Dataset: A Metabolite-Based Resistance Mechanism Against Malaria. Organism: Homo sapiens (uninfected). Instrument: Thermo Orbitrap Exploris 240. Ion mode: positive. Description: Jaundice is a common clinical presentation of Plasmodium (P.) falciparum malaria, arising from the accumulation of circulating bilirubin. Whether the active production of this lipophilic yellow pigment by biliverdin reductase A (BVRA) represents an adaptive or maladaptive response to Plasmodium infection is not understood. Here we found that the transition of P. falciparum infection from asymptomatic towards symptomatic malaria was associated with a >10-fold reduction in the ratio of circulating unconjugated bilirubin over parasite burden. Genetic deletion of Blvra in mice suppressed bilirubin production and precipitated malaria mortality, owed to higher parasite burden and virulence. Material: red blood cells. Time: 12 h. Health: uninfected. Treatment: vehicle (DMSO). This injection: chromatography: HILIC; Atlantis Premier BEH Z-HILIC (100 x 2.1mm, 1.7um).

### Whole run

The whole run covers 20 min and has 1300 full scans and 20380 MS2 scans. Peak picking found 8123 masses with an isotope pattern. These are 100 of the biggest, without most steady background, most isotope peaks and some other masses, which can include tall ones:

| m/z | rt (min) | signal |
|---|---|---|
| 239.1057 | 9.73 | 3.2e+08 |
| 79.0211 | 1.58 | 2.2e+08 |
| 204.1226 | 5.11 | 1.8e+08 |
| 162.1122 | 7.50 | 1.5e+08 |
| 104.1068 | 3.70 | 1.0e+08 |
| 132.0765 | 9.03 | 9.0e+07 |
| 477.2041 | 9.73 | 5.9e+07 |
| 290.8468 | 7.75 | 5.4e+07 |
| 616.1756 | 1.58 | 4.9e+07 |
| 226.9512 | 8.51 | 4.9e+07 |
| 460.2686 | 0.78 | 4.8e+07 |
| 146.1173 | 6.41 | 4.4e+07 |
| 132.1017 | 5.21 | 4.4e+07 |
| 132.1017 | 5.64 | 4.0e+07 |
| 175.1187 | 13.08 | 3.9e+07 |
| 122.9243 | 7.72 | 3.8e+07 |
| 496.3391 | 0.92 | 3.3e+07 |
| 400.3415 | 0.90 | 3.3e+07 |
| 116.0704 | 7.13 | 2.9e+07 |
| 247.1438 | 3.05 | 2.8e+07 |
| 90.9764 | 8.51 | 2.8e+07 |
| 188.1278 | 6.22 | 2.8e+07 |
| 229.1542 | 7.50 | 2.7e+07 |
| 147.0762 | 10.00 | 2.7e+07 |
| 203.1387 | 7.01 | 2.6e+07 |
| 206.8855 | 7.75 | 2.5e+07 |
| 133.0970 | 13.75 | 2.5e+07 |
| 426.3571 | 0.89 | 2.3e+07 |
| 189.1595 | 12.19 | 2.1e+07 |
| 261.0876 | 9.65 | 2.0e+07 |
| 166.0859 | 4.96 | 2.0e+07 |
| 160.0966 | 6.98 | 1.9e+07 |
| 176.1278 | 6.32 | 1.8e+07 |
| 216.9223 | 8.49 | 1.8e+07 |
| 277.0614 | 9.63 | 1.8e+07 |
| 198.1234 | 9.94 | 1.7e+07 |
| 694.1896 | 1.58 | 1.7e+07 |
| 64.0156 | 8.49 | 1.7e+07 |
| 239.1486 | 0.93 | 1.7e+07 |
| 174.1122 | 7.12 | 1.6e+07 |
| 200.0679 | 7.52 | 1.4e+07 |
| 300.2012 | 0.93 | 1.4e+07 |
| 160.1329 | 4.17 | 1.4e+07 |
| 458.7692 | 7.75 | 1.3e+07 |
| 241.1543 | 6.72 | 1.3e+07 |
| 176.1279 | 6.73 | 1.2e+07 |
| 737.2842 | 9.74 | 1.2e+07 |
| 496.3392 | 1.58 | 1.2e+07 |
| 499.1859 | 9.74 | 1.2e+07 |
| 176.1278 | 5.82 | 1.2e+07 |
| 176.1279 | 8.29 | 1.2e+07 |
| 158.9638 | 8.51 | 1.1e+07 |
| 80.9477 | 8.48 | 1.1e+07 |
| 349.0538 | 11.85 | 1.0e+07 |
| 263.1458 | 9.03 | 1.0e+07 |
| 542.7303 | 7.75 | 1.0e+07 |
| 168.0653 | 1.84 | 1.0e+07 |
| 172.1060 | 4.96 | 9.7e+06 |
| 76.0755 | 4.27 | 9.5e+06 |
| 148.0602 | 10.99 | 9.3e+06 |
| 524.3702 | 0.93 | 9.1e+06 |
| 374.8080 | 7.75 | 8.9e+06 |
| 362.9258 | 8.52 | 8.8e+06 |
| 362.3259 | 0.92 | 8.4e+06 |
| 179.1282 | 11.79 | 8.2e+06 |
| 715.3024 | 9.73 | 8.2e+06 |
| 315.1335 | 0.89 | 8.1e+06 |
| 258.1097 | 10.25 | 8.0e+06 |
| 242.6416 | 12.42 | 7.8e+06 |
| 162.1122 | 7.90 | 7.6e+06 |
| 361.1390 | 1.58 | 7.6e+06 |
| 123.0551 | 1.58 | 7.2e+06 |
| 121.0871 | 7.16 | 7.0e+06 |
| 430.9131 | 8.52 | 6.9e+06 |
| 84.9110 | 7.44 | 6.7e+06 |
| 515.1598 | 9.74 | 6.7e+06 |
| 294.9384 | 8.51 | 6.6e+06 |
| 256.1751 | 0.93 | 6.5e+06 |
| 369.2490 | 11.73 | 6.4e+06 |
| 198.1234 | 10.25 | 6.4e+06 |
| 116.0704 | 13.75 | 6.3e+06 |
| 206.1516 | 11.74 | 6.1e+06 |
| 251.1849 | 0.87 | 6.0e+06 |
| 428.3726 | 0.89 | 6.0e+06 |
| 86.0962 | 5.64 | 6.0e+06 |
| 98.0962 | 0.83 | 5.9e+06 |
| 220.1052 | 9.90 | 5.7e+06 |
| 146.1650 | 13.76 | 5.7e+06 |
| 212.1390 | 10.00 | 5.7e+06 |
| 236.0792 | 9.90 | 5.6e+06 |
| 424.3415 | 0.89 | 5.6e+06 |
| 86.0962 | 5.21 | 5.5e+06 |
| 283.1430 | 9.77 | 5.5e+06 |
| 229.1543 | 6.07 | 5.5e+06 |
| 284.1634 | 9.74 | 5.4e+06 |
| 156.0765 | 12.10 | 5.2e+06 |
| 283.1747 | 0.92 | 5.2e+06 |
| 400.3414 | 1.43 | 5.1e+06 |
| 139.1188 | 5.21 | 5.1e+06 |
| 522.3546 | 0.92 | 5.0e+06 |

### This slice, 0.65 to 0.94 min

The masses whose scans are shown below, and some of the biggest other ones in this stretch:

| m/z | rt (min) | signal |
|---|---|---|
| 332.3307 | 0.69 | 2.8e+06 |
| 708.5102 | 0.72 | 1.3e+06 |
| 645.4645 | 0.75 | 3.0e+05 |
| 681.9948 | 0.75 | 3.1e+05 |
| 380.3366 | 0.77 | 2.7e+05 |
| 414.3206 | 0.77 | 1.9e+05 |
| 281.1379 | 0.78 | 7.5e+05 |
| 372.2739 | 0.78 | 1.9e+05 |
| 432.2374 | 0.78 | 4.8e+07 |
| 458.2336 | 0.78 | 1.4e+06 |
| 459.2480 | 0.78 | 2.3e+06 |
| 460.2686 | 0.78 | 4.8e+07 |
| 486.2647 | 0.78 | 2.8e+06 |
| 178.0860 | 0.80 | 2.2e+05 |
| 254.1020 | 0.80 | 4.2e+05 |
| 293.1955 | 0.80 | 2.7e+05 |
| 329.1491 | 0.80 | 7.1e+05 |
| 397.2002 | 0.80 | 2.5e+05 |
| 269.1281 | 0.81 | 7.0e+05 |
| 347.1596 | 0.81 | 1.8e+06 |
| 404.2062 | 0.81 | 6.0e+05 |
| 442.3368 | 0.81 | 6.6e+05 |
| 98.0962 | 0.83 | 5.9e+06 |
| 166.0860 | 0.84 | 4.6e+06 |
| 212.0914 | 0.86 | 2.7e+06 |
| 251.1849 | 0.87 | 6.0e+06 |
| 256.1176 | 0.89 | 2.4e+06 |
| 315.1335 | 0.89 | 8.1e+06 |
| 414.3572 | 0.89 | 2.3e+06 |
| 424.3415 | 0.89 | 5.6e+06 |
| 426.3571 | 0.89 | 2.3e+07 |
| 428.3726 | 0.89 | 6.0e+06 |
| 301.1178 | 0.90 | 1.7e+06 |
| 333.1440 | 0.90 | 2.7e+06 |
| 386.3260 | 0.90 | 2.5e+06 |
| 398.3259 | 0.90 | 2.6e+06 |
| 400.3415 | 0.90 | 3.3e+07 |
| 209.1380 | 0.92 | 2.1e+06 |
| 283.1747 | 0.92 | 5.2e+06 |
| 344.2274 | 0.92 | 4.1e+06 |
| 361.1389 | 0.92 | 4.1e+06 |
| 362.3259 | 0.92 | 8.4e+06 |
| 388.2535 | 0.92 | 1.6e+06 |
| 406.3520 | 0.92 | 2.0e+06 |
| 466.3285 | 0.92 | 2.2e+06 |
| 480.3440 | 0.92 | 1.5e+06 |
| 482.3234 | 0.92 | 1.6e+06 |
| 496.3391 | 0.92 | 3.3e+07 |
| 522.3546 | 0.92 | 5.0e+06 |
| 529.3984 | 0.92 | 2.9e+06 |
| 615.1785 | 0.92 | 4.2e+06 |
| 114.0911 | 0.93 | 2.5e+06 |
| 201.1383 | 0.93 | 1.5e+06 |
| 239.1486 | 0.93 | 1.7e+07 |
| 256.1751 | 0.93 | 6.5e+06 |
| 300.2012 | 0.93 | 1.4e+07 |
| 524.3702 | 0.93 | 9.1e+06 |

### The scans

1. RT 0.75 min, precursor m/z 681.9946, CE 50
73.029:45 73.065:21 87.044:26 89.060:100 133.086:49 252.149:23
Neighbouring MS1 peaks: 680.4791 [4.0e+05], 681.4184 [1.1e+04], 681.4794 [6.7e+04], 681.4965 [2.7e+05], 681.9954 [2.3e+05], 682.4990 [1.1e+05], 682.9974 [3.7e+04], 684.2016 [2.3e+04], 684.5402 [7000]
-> Tentative formulas, best first: C20H18N3O20P2+ 0.53. The first would be C20H17N3O20P2 as [M+H]+. If C20H18N3O20P2+: fragment formulas: 89.060 C4H9O2+, 87.044 C4H7O2+, 73.065 C4H9O+, 73.029 C3H5O2+. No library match. The spectrum may be mixed.

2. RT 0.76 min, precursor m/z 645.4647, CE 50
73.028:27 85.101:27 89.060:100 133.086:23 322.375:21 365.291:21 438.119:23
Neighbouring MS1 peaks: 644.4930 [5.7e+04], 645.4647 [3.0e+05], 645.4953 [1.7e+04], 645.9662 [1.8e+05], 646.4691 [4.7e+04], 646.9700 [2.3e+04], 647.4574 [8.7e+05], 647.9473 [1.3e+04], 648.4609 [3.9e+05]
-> No formula scored well. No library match.

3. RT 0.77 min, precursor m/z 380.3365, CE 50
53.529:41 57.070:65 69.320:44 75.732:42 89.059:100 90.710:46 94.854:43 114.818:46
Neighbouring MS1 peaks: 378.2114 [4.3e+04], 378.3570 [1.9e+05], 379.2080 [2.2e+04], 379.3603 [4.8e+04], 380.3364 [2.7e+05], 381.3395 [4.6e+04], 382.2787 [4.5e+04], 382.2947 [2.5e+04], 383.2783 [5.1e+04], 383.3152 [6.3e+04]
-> [M+NH4]+ of C20H42O5; probably 3,6,9,12-Tetraoxatetracosan-1-ol, CCCCCCCCCCCCOCCOCCOCCOCCO or a near isomer. Much of the strong signal is not assigned to this ion.

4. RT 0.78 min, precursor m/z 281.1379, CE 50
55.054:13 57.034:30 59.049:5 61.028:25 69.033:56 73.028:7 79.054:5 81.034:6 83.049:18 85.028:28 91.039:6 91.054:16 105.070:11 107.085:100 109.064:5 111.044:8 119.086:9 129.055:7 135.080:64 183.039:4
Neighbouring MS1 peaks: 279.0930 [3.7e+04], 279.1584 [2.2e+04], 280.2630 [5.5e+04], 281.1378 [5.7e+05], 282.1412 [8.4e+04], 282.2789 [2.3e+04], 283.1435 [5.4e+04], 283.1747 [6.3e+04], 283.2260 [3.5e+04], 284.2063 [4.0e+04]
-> Composition C15H21O5+; not identified further. Estimated probability 1.00.
Ranked candidates for C15H22O6 [M+H-H2O]+:
- 0.27 Cc1ccc(C2OC(CO)C(O)C(C(O)CO)O2)cc1C
- 0.09 Cc1ccc(C2OCC(O)C(C(O)C(O)CO)O2)cc1C
- 0.07 Cc1ccc(C2OCC(O)C(C(O)C(O)CO)O2)c(C)c1
- 0.57 other
Peaks:
- 55.054: C4H7+
- 57.034: C3H5O+
- 59.049: C3H7O+
- 61.028: C2H5O2+
- 69.033: C4H5O+
- 73.028: C3H5O2+
- 79.054: C6H7+
- 81.034: C5H5O+
- 83.049: C5H7O+
- 85.028: C4H5O2+
- 91.039: C3H7O3+
- 91.054: C7H7+
- 105.070: C8H9+
- 107.085: C8H11+
- 109.064: C7H9O+
- 111.044: C6H7O2+
- 119.086: C9H11+
- 129.055: C6H9O3+
- 135.080: C9H11O+

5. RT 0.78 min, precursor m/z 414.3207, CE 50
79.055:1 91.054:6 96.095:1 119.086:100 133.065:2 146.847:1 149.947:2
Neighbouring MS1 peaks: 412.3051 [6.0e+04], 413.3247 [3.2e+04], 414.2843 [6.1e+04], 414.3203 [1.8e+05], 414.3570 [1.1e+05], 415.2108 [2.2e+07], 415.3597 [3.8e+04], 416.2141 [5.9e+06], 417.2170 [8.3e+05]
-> Tentative composition C23H44NO5+. Estimated probability 0.51.
Peaks:
- 91.054: C7H7+
- 119.086: C9H11+

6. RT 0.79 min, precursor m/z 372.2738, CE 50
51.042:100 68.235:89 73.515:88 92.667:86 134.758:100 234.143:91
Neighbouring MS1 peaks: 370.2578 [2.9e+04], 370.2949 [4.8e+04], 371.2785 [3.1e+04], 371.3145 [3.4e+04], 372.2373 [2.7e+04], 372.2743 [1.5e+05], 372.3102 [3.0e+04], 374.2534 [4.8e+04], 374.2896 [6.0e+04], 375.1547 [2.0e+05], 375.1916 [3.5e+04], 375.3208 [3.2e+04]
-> Tentative composition C20H38NO5+. A better scan would help confirm this. Much of the strong signal is not assigned to this ion.

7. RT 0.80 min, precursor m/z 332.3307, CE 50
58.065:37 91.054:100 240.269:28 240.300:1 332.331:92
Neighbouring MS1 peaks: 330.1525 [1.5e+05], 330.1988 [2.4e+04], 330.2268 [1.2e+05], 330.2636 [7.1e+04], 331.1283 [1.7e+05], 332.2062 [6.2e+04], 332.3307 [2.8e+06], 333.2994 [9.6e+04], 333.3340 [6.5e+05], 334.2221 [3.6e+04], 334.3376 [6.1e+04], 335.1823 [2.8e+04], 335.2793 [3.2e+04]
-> Benzyl-dimethyl-tetradecylammonium, CCCCCCCCCCCCCC[N+](C)(C)Cc1ccccc1 or a close isomer (C23H42N, [M]+). Estimated probability 0.97.
Peaks:
- 58.065: C3H8N+
- 91.054: C7H7+
- 240.269: C16H34N+ loss of C7H8
- 332.331: C23H42N+ (precursor)

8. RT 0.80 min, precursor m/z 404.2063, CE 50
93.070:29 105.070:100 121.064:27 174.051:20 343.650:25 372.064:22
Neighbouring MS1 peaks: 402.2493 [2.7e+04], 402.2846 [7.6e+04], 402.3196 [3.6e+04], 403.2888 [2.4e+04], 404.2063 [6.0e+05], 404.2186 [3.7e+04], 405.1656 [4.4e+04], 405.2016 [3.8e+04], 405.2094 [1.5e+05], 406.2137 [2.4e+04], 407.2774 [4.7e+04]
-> C22H30NO6+; most likely C22H26O6 as [M+NH4]+. No structure assigned. Estimated probability 0.92.
Ranked candidates for C22H26O6 [M+NH4]+:
- 0.39 Cc1ccc(C2OC3COC(c4ccc(C)cc4)OC3C(C(O)CO)O2)cc1
- 0.07 Cc1ccc(C2OCC(C3OC(c4ccc(C)cc4)OC3C(O)CO)O2)cc1
- 0.05 Cc1cccc(C2OC3COC(c4cccc(C)c4)OC3C(C(O)CO)O2)c1
- 0.05 Cc1ccc(C2OCC(C(O)C(O)C3COC(c4ccc(C)cc4)O3)O2)cc1
- 0.44 other
Peaks:
- 93.070: C7H9+
- 105.070: C8H9+
- 121.064: C8H9O+

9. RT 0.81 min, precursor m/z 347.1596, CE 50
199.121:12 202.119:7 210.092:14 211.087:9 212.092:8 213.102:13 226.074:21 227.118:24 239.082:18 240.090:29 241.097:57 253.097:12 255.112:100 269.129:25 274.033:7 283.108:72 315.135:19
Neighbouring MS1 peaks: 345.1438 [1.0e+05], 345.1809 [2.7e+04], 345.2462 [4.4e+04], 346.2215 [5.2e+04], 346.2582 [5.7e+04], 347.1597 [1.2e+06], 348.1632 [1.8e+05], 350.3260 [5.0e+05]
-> C18H23N2O5+; most likely C18H22N2O5 as [M+H]+. No structure assigned. Estimated probability 0.93.
Peaks:
- 210.092: C14H12NO+
- 211.087: C13H11N2O+
- 212.092: C10H14NO4+
- 213.102: C13H13N2O+
- 226.074: C13H10N2O2+•
- 227.118: C14H15N2O+
- 240.090: C14H12N2O2+•
- 241.097: C14H13N2O2+
- 253.097: C15H13N2O2+
- 255.112: C15H15N2O2+ loss of C3H8O3
- 269.129: C16H17N2O2+ loss of C2H6O3
- 283.108: C16H15N2O3+

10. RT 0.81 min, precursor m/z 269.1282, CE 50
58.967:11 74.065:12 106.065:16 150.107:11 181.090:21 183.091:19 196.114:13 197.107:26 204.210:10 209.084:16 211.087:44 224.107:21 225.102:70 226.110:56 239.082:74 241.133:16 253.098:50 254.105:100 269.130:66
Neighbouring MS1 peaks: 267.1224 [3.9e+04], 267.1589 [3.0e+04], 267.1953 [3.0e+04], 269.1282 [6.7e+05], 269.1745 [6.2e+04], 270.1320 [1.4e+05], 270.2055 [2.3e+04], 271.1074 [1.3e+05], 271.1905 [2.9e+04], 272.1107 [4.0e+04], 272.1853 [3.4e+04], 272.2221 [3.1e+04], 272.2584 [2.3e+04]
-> Elutes with scan 9, which has this ion among its fragments, so it may be a piece formed before the scan. From this scan alone: C16H17N2O2+; most likely C16H16N2O2 as [M+H]+. No structure assigned. Estimated probability 0.91.
Ranked candidates for C16H16N2O2 [M+H]+:
- 0.24 C=C1C=C(C)c2cc3c(C)cc(O)nc3c(O)c2N1C
- 0.09 CC1=C(C)CC2=C(C1)C(=O)c1nc(C)c(C)nc1C2=O
- 0.03 CC1(C)C(=O)Nc2cc3c4c([nH]c3cc21)C(=O)CCC4 (in silico)
- 0.64 other
Peaks:
- 106.065: C7H8N+
- 183.091: C12H11N2+ loss of C4H6O2
- 197.107: C13H13N2+ loss of C3H4O2
- 209.084: C14H11NO+•
- 211.087: C13H11N2O+ loss of C3H6O
- 224.107: C15H14NO+ loss of CH3NO
- 225.102: C14H13N2O+ loss of C2H4O
- 226.110: C14H14N2O+•
- 239.082: C14H11N2O2+ loss of C2H6
- 241.133: C15H17N2O+ loss of CO
- 253.098: C15H13N2O2+ loss of CH4
- 254.105: C15H14N2O2+•
- 269.130: C16H17N2O2+ (precursor)

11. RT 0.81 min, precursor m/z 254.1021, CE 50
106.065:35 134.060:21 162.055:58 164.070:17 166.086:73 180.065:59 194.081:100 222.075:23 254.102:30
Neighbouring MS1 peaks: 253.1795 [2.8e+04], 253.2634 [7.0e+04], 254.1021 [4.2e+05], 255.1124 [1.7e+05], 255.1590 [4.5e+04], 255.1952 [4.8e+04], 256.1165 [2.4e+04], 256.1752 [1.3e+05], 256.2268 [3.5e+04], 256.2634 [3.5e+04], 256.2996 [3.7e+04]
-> Composition C12H16NO5+; not identified further. Estimated probability 1.00.
Peaks:
- 106.065: C7H8N+
- 134.060: C8H8NO+
- 162.055: C9H8NO2+ loss of C3H8O3
- 164.070: C9H10NO2+ loss of C3H6O3
- 166.086: C9H12NO2+ loss of C3H4O3
- 180.065: C9H10NO3+ loss of C3H6O2
- 194.081: C10H12NO3+ loss of C2H4O2
- 222.075: C11H12NO4+ loss of CH4O
- 254.102: C12H16NO5+ (precursor)

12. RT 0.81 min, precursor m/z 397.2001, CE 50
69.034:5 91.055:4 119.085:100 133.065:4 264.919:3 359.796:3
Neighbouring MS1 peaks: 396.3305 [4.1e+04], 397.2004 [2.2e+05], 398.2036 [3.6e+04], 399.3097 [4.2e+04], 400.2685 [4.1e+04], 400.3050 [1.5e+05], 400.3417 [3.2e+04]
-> Composition C24H29O5+; not identified further. Estimated probability 0.96.
Ranked candidates for C24H30O6 [M+H-H2O]+:
- 0.21 Dimethyldibenzylidene sorbitol, Cc1ccc(C2OC3COC(c4ccc(C)c(C)c4)OC3C(C(O)CO)O2)cc1C
- 0.07 Cc1ccc(C)c(C2OC3COC(c4cc(C)ccc4C)OC3C(C(O)CO)O2)c1
- 0.72 other
Peaks:
- 69.034: C4H5O+
- 91.055: C7H7+
- 119.085: C9H11+

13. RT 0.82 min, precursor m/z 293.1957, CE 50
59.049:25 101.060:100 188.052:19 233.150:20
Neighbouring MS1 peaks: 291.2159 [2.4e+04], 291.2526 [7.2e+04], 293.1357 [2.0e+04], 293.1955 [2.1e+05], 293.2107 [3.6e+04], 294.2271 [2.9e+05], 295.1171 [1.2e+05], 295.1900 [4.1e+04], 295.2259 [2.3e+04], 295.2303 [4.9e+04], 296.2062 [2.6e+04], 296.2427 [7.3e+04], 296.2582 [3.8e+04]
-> Composition C14H29O6+; not identified further. Estimated probability 0.98.
Ranked candidates for C14H28O6 [M+H]+:
- 0.10 CC(=O)OC(C)COC(C)COC(C)COC(C)CO (in silico)
- 0.03 CC(=O)OC(C)COC(C)COCC(C)OCC(C)O (in silico)
- 0.87 other
Peaks:
- 59.049: C3H7O+
- 101.060: C5H9O2+

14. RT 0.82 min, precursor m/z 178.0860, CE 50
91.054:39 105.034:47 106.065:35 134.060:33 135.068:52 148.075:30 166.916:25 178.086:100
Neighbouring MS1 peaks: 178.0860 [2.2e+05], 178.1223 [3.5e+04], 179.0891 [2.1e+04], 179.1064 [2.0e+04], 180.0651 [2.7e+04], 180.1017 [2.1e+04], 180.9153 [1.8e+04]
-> Composition C10H12NO2+; not identified further. Estimated probability 0.99.
Peaks:
- 91.054: C7H7+ loss of C3H5NO2
- 105.034: C7H5O+ loss of C3H7NO
- 106.065: C7H8N+ loss of C3H4O2
- 134.060: C8H8NO+ loss of C2H4O
- 135.068: C8H9NO+•
- 148.075: C9H10NO+ loss of CH2O
- 178.086: C10H12NO2+ (precursor)

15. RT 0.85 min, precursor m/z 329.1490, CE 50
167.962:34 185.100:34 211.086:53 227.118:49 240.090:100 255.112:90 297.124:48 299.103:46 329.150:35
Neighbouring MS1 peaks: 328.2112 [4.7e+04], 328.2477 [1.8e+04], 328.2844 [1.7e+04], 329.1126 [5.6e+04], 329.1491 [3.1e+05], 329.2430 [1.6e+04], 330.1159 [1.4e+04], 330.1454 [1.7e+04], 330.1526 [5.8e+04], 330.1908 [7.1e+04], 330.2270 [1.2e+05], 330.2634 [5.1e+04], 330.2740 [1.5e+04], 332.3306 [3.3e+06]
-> C18H21N2O4+; most likely C18H20N2O4 as [M+H]+. No structure assigned. Estimated probability 0.88.
Peaks:
- 211.086: C13H11N2O+
- 227.118: C14H15N2O+
- 240.090: C14H12N2O2+•
- 255.112: C15H15N2O2+ loss of C3H6O2
- 297.124: C17H17N2O3+ loss of CH4O
- 299.103: C16H15N2O4+ loss of C2H6
- 329.150: C18H21N2O4+ (precursor)

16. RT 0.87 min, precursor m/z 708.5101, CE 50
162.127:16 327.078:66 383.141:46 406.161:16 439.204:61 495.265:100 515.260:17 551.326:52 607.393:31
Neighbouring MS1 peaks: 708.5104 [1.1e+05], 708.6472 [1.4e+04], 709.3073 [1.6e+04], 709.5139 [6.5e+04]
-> Tentative formulas, best first: C44H71NO4P+ 0.21. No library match.

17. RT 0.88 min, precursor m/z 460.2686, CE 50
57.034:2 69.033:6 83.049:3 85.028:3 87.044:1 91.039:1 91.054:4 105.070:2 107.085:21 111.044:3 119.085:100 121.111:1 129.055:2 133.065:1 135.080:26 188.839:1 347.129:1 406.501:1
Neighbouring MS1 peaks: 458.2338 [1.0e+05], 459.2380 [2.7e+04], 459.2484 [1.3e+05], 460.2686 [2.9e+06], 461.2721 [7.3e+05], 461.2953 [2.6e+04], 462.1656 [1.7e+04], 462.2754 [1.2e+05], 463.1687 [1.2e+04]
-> Tentative composition C26H38NO6+. A better scan would help confirm this. Estimated probability 0.70.
Peaks:
- 69.033: C4H5O+
- 91.054: C7H7+
- 107.085: C8H11+
- 119.085: C9H11+
- 135.080: C9H11O+

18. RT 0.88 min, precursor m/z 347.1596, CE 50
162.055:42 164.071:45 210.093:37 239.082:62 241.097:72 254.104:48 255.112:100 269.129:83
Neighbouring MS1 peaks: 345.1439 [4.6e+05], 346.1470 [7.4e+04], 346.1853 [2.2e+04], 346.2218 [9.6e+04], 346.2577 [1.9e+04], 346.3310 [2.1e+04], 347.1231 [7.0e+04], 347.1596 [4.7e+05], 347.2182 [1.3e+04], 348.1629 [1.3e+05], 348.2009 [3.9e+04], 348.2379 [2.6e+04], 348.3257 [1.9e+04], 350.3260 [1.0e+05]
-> Tentative composition C18H23N2O5+. Another ion of the same compound would help confirm this. Estimated probability 0.68.
Peaks:
- 162.055: C9H8NO2+
- 164.071: C9H10NO2+
- 241.097: C14H13N2O2+
- 254.104: C15H14N2O2+•
- 255.112: C15H15N2O2+ loss of C3H8O3
- 269.129: C16H17N2O2+ loss of C2H6O3

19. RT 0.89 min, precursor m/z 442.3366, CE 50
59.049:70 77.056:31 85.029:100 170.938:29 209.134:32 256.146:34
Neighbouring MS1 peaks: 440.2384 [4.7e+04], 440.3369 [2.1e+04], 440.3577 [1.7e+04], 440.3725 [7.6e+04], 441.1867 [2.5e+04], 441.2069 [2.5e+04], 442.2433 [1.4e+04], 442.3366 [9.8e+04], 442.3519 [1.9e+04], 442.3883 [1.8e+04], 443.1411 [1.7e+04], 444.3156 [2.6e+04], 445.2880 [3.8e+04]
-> Tentatively PPG (7), CC(O)COC(C)COC(C)COC(C)COC(C)COC(C)COC(C)CO (C21H44O8, [M+NH4]+). A better scan would help confirm this. Estimated probability 0.53.
Ranked candidates for C21H44O8 [M+NH4]+:
- 0.53 PPG (7), CC(O)COC(C)COC(C)COC(C)COC(C)COC(C)COC(C)CO
- 0.47 other
Peaks:
- 59.049: C3H7O+
- 85.029: C4H5O2+

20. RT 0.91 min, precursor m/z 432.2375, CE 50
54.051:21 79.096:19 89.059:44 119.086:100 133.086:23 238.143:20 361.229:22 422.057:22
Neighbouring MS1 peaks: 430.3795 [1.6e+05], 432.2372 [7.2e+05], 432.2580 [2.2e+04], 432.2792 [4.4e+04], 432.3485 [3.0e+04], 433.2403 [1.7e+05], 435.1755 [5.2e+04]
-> Tentative composition C24H34NO6+. Estimated probability 0.51.
Peaks:
- 119.086: C9H11+
- 238.143: C13H20NO3+

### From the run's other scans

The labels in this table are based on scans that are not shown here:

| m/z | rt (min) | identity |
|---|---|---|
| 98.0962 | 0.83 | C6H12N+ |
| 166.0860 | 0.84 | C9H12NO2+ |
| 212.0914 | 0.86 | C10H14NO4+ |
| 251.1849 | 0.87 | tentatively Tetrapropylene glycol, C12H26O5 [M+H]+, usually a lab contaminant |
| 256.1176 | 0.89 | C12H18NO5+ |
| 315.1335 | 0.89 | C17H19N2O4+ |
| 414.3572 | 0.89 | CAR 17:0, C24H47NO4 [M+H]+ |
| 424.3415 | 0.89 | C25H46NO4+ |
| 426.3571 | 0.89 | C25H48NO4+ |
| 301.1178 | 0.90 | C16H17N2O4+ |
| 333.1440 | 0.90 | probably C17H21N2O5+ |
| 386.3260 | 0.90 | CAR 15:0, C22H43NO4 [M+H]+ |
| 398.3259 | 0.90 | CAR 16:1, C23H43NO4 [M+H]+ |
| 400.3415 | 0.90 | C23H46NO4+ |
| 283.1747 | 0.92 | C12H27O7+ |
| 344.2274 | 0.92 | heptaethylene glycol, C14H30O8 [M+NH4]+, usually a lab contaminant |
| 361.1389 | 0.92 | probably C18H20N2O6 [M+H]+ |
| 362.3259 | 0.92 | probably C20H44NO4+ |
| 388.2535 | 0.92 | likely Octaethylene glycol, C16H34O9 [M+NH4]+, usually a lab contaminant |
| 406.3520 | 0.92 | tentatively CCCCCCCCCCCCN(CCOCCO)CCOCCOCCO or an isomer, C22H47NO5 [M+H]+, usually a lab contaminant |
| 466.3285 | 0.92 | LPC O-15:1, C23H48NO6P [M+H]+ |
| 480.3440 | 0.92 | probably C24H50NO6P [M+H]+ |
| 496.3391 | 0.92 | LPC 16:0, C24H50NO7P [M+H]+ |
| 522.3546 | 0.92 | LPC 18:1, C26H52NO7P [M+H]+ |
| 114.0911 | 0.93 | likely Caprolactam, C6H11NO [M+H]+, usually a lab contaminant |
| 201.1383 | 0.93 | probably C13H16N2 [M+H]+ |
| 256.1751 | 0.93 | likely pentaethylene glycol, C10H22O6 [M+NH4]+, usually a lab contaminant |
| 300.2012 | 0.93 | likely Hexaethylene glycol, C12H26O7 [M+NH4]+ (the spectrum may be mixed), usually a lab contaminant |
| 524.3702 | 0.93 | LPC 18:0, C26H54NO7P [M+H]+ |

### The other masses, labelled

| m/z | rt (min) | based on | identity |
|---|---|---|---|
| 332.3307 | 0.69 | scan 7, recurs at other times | Benzyl-dimethyl-tetradecylammonium or an isomer, C23H42N [M]+, usually a lab contaminant (perhaps background, or a peak's tail) |
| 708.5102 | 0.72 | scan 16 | unassigned |
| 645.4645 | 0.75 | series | likely a PEG-type polymer or detergent, one of a series 44.026 Da apart in neutral mass |
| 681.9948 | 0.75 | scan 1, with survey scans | probably an isotope peak of 681.4954 |
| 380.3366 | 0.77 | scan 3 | likely 3,6,9,12-Tetraoxatetracosan-1-ol or an isomer, C20H42O5 [M+NH4]+ (the spectrum may be mixed), usually a lab contaminant |
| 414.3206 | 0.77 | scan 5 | tentatively C23H44NO5+ |
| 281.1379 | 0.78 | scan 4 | C15H21O5+ |
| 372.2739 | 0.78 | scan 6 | tentatively C20H38NO5+ (the spectrum may be mixed) |
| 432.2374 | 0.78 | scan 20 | tentatively C24H34NO6+ |
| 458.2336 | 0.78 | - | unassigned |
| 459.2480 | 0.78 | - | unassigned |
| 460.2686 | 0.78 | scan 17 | tentatively C26H38NO6+ |
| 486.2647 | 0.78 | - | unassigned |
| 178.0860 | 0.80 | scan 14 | C10H12NO2+ |
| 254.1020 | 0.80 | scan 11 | C12H16NO5+ |
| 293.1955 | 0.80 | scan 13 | C14H29O6+ |
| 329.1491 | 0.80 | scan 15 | probably C18H20N2O4 [M+H]+ |
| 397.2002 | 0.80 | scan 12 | C24H29O5+ |
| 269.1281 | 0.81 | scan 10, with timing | C16H17N2O2+, probably an in-source fragment of the molecule that gives 347.1596 (C18H22N2O5) |
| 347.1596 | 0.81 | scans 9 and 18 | probably C18H22N2O5 [M+H]+ |
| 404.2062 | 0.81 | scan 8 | probably C22H26O6 [M+NH4]+ |
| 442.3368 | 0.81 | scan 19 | tentatively PPG (7), C21H44O8 [M+NH4]+, usually a lab contaminant |
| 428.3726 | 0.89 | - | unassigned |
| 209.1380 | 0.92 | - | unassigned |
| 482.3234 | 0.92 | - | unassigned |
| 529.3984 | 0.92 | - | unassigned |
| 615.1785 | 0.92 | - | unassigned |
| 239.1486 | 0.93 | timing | probably [M+H]+ of the molecule that gives 256.1751 (likely pentaethylene glycol), usually a lab contaminant |

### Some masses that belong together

- At 0.81 min, 2 masses probably come from one molecule, C18H22N2O5: 347.1596 [M+H]+ and 269.1281 fragment.
- At 0.93 min, 2 masses probably come from one molecule, likely pentaethylene glycol (C10H22O6), usually a lab contaminant: 256.1751 [M+NH4]+ and 239.1486 [M+H]+.